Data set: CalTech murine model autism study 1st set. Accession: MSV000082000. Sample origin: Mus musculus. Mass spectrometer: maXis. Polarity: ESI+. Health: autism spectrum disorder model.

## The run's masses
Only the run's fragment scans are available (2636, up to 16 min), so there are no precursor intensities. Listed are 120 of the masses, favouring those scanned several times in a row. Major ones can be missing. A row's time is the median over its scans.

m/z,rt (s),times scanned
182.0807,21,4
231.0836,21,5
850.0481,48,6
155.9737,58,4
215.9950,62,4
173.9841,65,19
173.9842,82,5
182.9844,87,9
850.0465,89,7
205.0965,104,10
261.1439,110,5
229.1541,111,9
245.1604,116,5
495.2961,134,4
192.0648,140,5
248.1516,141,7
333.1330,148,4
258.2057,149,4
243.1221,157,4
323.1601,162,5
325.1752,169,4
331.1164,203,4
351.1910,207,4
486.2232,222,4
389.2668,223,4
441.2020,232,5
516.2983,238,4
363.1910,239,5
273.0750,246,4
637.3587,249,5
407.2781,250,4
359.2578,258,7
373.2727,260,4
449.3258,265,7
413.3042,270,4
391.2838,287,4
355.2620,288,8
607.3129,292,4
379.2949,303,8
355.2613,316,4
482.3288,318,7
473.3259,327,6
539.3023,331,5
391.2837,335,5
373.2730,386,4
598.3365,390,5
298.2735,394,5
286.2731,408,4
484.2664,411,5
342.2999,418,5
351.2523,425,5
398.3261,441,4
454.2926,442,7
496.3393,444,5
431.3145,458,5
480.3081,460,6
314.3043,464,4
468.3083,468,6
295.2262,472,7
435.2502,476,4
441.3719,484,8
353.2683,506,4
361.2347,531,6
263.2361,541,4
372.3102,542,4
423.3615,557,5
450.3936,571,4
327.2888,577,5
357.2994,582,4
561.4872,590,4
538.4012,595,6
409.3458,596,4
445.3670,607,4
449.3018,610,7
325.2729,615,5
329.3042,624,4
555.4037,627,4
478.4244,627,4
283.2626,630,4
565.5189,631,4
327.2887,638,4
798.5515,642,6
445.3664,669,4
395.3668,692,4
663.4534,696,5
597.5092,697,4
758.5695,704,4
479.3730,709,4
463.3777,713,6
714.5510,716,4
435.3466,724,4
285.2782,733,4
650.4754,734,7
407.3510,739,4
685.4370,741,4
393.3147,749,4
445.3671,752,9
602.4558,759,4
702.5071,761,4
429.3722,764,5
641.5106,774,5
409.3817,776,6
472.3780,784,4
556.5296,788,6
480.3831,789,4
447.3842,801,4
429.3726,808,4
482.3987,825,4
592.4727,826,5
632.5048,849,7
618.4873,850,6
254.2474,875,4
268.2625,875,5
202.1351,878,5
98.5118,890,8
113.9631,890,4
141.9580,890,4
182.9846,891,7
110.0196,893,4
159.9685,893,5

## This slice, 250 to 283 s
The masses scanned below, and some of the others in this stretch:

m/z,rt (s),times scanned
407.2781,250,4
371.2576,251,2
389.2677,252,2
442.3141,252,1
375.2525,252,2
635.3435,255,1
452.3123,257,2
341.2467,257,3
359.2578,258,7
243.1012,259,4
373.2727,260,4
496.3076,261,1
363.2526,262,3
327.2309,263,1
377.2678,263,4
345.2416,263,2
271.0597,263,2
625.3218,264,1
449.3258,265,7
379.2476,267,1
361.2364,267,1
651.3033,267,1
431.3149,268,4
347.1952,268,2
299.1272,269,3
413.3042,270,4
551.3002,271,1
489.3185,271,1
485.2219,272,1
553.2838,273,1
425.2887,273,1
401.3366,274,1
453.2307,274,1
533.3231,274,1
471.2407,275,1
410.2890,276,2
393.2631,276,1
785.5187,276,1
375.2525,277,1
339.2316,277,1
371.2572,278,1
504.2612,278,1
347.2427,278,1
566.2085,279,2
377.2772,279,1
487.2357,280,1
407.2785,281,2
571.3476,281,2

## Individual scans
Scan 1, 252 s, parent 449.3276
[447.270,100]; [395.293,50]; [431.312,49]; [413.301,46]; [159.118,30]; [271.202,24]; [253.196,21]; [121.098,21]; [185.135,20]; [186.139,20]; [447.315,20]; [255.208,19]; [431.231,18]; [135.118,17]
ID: Ion formula C27H45O5+; adduct and structure open. A better scan would help confirm this. Some main peaks are unassigned, so the spectrum may be mixed.

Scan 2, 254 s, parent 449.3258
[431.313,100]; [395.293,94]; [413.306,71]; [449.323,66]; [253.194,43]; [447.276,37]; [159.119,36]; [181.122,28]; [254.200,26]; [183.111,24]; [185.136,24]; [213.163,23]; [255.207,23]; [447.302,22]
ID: Mass differences fit 3 H2O to 395.293. No formula scored well. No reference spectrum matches.

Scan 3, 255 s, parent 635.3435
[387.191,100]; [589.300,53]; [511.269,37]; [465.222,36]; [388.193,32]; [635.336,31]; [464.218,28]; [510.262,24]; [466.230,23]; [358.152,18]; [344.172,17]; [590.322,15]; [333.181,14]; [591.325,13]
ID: Mass differences fit CH3NO to 590.322, C2H6O to 589.300. No formula scored well. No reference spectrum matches.

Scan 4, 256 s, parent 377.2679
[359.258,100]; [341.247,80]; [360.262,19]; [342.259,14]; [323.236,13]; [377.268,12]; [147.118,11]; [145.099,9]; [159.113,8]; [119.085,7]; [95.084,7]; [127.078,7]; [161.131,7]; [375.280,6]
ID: C23H37O4+; most likely C23H36O4 as [M+H]+. No structure assigned.
Ranked candidates for C23H36O4 [M+H]+:
CC(=O)C1C(CC(=O)O)CC2C3CCC4CC(O)CCC4(C)C3CCC21C, p=8%
CC(CCC(=O)O)C1CCC2C3CCC4CC(O)CCC4(C)C3CC(=O)C12, p=3%
other, p=89%
Peak assignments:
m/z 119.085 C9H11+
m/z 161.131 C12H17+
m/z 323.236 C23H31O+ (3 H2O lost)
m/z 341.247 C23H33O2+ (2 H2O lost)
m/z 359.258 C23H35O3+ (H2O lost)
m/z 377.268 precursor

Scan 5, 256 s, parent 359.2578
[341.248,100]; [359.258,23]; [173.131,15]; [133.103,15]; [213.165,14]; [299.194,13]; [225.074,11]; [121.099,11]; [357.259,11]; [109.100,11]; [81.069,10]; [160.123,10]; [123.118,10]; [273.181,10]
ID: Comes out with scan 4, and together they fit one molecule, C23H36O4, as [M+H]+ there and [M+H-H2O]+ here. The ion is then C23H35O3+.

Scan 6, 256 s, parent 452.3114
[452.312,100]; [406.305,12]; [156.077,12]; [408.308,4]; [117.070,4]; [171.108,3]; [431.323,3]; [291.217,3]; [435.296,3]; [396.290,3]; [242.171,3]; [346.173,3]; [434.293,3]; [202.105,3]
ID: Mass differences fit CH2O2 to 406.305. Small ions: 117.070 C9H9+. Candidate ion formulas, none certain: C24H42N3O5+, score 0.20. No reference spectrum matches.

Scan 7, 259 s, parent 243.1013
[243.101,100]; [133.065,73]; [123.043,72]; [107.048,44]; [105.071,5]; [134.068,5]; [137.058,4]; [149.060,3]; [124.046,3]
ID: Level 2: Equol | C15H14O3 | [M+H]+ | c12cc(O)ccc1CC(c1ccc(O)cc1)CO2. Compound class: Phenylpropanoids and polyketides > Isoflavonoids.
Peak assignments:
m/z 107.048 C7H7O+ hydroxybenzyl
m/z 123.043 C7H7O2+
m/z 133.065 C9H9O+
m/z 149.060 C9H9O2+ from *C1COc2cc(O)ccc2C1
m/z 243.101 precursor

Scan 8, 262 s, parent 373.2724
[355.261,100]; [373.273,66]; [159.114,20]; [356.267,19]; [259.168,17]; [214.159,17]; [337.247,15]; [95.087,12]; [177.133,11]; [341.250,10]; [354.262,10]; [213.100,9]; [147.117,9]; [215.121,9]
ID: Ion formula C24H37O3+; adduct and structure open.
Peak assignments:
m/z 147.117 C11H15+
m/z 259.168 C17H23O2+
m/z 355.261 C24H35O2+ (H2O lost)
m/z 373.273 precursor

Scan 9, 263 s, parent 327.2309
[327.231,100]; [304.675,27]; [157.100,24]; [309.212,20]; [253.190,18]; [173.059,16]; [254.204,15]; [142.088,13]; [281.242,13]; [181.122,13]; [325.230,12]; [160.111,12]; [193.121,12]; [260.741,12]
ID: Tentative composition C22H31O2+.

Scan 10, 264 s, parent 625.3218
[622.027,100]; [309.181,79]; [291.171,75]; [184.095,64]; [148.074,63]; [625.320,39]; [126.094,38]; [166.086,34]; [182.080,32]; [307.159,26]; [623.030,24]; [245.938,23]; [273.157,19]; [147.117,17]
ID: Tentative composition C33H45N4O8+. The call may need more than this one scan.
Peak assignments:
m/z 166.086 C9H12NO2+
m/z 182.080 C9H12NO3+
m/z 184.095 C9H14NO3+
m/z 291.171 C19H21N3+•
m/z 307.159 C11H23N4O6+
m/z 309.181 C16H25N2O4+
m/z 625.320 precursor

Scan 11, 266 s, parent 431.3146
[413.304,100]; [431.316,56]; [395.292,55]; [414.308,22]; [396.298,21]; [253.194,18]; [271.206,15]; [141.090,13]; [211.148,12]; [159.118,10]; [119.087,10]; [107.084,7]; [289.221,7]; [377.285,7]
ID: Ion formula C27H43O4+; adduct and structure open. Class: Steroids and steroid derivatives.
Peak assignments:
m/z 141.090 C8H13O2+
m/z 211.148 C16H19+
m/z 253.194 C19H25+
m/z 377.285 C27H37O+ (3 H2O lost)
m/z 395.292 C27H39O2+ (2 H2O lost)
m/z 413.304 C27H41O3+ (H2O lost)
m/z 431.316 precursor

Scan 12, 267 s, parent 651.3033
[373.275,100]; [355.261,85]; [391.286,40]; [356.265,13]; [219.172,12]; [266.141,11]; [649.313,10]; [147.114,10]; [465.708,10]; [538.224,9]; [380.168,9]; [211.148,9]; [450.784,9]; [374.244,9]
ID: Tentative composition C30H51O13S+. Class: Steroids and steroid derivatives.
Peak assignments:
m/z 211.148 C16H19+
m/z 355.261 C24H35O2+
m/z 373.275 C21H41O3S+
m/z 391.286 C21H43O4S+

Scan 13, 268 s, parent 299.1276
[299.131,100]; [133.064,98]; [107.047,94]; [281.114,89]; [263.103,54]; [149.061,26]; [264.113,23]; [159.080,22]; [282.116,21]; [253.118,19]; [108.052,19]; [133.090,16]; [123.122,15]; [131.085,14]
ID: Small ions: 131.085 C10H11+. No formula scored well. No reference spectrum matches.

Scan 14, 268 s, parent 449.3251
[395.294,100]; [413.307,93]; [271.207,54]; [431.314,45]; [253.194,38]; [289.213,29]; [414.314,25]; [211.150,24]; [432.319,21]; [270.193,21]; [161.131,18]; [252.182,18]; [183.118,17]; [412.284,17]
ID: Ion formula C27H45O5+; adduct and structure open.

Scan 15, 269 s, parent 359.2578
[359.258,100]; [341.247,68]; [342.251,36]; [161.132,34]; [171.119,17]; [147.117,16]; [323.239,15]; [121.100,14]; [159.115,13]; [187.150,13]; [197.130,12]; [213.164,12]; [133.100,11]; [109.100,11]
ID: This mass peaks at the same time as that of scan 4, and together they fit one molecule, C23H36O4, as [M+H]+ there and [M+H-H2O]+ here. So this ion is probably C23H35O3+.

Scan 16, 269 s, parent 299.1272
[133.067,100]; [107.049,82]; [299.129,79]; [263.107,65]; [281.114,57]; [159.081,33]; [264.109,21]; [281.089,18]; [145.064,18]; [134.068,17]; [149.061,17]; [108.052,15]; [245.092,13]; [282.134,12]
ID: Ion formula C18H19O4+; adduct and structure open. A better scan would help confirm this.

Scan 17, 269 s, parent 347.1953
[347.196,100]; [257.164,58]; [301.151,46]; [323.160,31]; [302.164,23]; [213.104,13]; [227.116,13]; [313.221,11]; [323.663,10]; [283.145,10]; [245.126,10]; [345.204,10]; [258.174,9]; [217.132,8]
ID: Tentative composition C19H27N2O4+. A better scan would help confirm this.

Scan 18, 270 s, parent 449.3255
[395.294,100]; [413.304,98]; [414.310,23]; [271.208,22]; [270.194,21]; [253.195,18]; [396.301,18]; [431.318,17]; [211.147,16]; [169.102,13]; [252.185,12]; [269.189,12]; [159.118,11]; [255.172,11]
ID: Ion formula C27H45O5+; adduct and structure open. A better scan would help confirm this.
Ranked candidates:
CC(CCCC(C)C1CCC2C3C(O)CC4CC(O)C(O)CC4(C)C3CC(O)C12C)C(=O)O as [M+H-H2O]+, p=13%
CC(CCC(O)C(C)C1CCC2C3C(O)CC4CC(O)CCC4(C)C3CC(O)C12C)C(=O)O as [M+H-H2O]+, p=5%
CC1C2C(CC3C4CCC5CC(O)CC(O)C5(C)C4CCC32C)OC12CCC(C)(O)CO2 as [M+H]+, p=3%
other, p=79%
Peak assignments:
m/z 211.147 C16H19+
m/z 395.294 C27H39O2+ (3 H2O lost)
m/z 396.301 C27H40O2+•
m/z 413.304 C27H41O3+ (2 H2O lost)

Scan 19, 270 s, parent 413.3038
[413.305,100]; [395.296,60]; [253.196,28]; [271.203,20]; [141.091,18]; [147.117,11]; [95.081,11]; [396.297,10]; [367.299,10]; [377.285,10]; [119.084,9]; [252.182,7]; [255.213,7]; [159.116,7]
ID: Tentative composition C27H41O3+.

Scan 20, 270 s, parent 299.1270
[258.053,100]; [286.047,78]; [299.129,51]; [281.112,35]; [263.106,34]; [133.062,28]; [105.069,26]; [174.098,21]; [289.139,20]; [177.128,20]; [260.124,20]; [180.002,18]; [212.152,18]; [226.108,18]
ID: Tentative composition C18H19O4+. Some main peaks are unassigned, so the spectrum may be mixed.

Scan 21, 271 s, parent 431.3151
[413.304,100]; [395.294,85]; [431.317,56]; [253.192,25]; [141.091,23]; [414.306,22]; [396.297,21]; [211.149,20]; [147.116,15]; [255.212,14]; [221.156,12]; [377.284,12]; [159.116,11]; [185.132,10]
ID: Mass differences fit H2O to 413.304, 2 H2O to 395.294, 3 H2O to 377.284. Candidate ion formulas, none certain: C27H43O4+, score 0.95. Under C27H43O4+: peaks explained: 413.304 C27H41O3+, 395.294 C27H39O2+, 377.284 C27H37O+, 185.132 C14H17+, 159.116 C12H15+, 147.116 C11H15+, 141.091 C8H13O2+. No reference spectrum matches.

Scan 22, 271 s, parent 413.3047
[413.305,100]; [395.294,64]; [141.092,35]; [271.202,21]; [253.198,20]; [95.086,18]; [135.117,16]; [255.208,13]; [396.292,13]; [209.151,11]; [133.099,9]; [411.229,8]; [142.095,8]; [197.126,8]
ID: Ion formula C27H41O3+; adduct and structure open.

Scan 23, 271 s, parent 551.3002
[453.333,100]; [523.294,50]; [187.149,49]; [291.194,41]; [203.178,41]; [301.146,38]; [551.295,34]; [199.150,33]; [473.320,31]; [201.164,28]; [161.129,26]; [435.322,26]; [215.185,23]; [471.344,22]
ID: Tentative composition C28H48NaO7S+.
Peak assignments:
m/z 199.150 C12H23S+
m/z 201.164 C15H21+
m/z 203.178 C15H23+
m/z 291.194 C18H27O3+
m/z 301.146 C15H25O4S+
m/z 453.333 C28H46NaO3+ (H2O4S lost)
m/z 471.344 C28H48NaO4+ (SO3 lost)
m/z 551.295 precursor

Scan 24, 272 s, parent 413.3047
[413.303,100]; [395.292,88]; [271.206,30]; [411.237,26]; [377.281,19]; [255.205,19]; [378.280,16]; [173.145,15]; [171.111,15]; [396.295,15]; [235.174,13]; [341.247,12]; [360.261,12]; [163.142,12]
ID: Tentative composition C27H41O3+.

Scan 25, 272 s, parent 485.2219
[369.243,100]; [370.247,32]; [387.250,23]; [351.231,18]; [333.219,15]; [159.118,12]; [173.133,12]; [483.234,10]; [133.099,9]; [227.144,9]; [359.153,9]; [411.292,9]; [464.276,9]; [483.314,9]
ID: No formula scored well. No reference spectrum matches.

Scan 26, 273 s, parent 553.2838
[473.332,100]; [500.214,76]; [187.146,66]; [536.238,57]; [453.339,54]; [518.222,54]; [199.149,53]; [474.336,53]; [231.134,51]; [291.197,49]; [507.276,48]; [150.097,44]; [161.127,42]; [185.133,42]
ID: Mass differences fit CH2O2 to 507.276. No formula scored well. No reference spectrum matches.

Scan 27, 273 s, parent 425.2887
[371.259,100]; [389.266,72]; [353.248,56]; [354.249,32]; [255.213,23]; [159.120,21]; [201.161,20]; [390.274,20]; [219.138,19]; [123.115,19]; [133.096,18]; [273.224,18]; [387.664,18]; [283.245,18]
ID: C24H41O6+; most likely C24H40O6 as [M+H]+. No structure assigned.

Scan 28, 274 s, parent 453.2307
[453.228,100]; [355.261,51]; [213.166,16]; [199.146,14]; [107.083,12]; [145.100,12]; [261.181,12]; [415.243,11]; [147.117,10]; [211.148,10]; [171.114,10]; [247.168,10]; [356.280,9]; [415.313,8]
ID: Tentative composition C24H37O6S+. Another ion of the same compound would help confirm this.

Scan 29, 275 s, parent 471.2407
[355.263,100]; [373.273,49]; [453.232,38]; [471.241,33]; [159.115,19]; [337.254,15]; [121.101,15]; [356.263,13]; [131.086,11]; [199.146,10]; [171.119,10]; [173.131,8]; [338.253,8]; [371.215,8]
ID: Tentative composition C24H39O7S+.

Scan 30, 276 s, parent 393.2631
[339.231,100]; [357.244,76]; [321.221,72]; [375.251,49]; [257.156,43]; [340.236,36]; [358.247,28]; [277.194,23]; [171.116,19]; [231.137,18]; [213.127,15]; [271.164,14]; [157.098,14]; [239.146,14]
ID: Tentatively CC(CC(=O)O)C1CCC2C3C(=O)CC4CC(O)CCC4(C)C3CC(O)C12C or a related isomer (C23H36O5, [M+H]+). Class: Steroids and steroid derivatives.
Ranked candidates for C23H36O5 [M+H]+:
CC(CC(=O)O)C1CCC2C3C(=O)CC4CC(O)CCC4(C)C3CC(O)C12C, p=40%
20,22-dihydrodigoxigenin, CC12CCC(O)CC1CCC1C2CC(O)C2(C)C(C3COC(=O)C3)CCC12O, p=6%
other, p=54%
Peak assignments:
m/z 171.116 C13H15+
m/z 213.127 C15H17O+
m/z 231.137 C15H19O2+
m/z 277.194 C21H25+
m/z 321.221 C23H29O+
m/z 339.231 C23H31O2+ (3 H2O lost)
m/z 375.251 C23H35O4+ (H2O lost)

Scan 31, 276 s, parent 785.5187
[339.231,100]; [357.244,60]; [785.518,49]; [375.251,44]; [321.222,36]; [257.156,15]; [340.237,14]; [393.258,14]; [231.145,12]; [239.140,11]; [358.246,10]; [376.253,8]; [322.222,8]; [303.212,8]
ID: Appears at about the same time as scan 30, and together they fit one molecule, C23H36O5, as [M+H]+ there and [2M+H]+ here. That would make the ion C46H73O10+.
Peak assignments:
m/z 339.231 C23H31O2+
m/z 375.251 C23H35O4+
m/z 393.258 C30H33+
m/z 785.518 precursor

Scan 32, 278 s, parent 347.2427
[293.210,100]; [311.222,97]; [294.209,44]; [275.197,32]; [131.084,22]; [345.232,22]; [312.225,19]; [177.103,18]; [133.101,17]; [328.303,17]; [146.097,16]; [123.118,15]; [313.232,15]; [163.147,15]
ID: Tentative composition C18H35O6+. Some main peaks are unassigned, so the spectrum may be mixed.

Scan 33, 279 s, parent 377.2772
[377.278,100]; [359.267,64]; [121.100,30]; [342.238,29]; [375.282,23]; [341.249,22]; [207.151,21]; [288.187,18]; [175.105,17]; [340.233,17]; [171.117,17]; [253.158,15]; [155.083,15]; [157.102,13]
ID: Mass differences fit H2O to 359.267. Small ions: 121.100 C9H13+. No formula scored well. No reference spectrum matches.

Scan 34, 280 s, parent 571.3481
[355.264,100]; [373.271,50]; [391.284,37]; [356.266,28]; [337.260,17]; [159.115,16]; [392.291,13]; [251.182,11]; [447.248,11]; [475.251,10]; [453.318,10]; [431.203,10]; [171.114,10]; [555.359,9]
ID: Tentative composition C30H51O10+.

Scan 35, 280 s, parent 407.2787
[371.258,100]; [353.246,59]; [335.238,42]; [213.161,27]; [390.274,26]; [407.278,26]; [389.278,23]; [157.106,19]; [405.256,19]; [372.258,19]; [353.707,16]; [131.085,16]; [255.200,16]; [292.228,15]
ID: Mass differences fit 2 H2O to 371.258, 3 H2O to 353.246. Small ions: 131.085 C10H11+. No formula scored well. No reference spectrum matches.

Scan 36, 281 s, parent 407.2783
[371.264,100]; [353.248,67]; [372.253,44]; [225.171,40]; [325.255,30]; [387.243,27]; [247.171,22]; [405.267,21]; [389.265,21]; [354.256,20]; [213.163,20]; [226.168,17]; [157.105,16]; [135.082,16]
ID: C24H39O5+; most likely C24H38O5 as [M+H]+. No structure assigned. Some main peaks are unassigned, so the spectrum may be mixed.

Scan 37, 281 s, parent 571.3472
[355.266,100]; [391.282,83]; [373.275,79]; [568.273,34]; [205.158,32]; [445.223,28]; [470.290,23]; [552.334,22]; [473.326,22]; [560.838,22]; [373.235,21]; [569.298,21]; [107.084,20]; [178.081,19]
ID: Tentative composition C30H51O10+.

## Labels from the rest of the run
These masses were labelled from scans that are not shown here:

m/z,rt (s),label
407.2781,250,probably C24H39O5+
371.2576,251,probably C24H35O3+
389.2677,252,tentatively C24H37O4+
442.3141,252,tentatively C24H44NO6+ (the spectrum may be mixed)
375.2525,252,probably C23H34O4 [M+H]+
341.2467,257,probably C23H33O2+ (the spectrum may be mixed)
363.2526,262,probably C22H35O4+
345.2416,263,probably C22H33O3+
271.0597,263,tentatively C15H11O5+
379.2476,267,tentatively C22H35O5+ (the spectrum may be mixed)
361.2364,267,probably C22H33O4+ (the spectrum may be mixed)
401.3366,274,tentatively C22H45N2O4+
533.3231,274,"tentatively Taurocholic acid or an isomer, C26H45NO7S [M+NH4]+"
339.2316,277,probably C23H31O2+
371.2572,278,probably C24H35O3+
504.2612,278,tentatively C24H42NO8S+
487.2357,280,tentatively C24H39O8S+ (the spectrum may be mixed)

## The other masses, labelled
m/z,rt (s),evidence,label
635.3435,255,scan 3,unknown
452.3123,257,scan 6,unknown
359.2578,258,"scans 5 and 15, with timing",probably [M+H-H2O]+ of the molecule that gives 377.2678 (C23H36O4)
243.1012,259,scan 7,"putatively Equol, C15H14O3 [M+H]+"
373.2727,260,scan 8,C24H37O3+
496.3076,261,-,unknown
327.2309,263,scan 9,tentatively C22H31O2+
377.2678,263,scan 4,probably C23H36O4 [M+H]+
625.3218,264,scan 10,tentatively C33H45N4O8+
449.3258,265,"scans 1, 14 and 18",probably C27H45O5+ (the spectrum may be mixed)
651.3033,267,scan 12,tentatively C30H51O13S+
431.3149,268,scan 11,C27H43O4+
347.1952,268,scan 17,tentatively C19H27N2O4+
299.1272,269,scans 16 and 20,probably C18H19O4+
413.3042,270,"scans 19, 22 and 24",tentatively C27H41O3+
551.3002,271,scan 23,tentatively C28H48NaO7S+
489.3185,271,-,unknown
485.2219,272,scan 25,unknown
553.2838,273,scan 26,unknown
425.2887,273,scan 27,probably C24H40O6 [M+H]+
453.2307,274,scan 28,tentatively C24H37O6S+
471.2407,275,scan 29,tentatively C24H39O7S+
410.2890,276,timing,probably [M+NH4]+ of the molecule that gives 393.2631 (C23H36O5)
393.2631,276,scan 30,"tentatively CC(CC(=O)O)C1CCC2C3C(=O)CC4CC(O)CCC4(C)C3CC(O)C12C or an isomer, C23H36O5 [M+H]+"
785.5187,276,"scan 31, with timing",probably [2M+H]+ of the molecule that gives 393.2631 (C23H36O5)
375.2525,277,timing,probably [M+H-H2O]+ of the molecule that gives 393.2631 (C23H36O5)
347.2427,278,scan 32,tentatively C18H35O6+ (the spectrum may be mixed)
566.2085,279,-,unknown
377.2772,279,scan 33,unknown
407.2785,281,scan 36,probably C24H38O5 [M+H]+ (the spectrum may be mixed)
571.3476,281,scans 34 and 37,tentatively C30H51O10+

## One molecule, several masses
- At 263 s, 2 masses probably come from one molecule, C23H36O4: 377.2678 [M+H]+ and 359.2578 [M+H-H2O]+.
- At 276 s, 4 masses probably come from one molecule, tentatively CC(CC(=O)O)C1CCC2C3C(=O)CC4CC(O)CCC4(C)C3CC(O)C12C or an isomer (C23H36O5): 393.2631 [M+H]+, 410.2890 [M+NH4]+, 375.2525 [M+H-H2O]+ and 785.5187 [2M+H]+.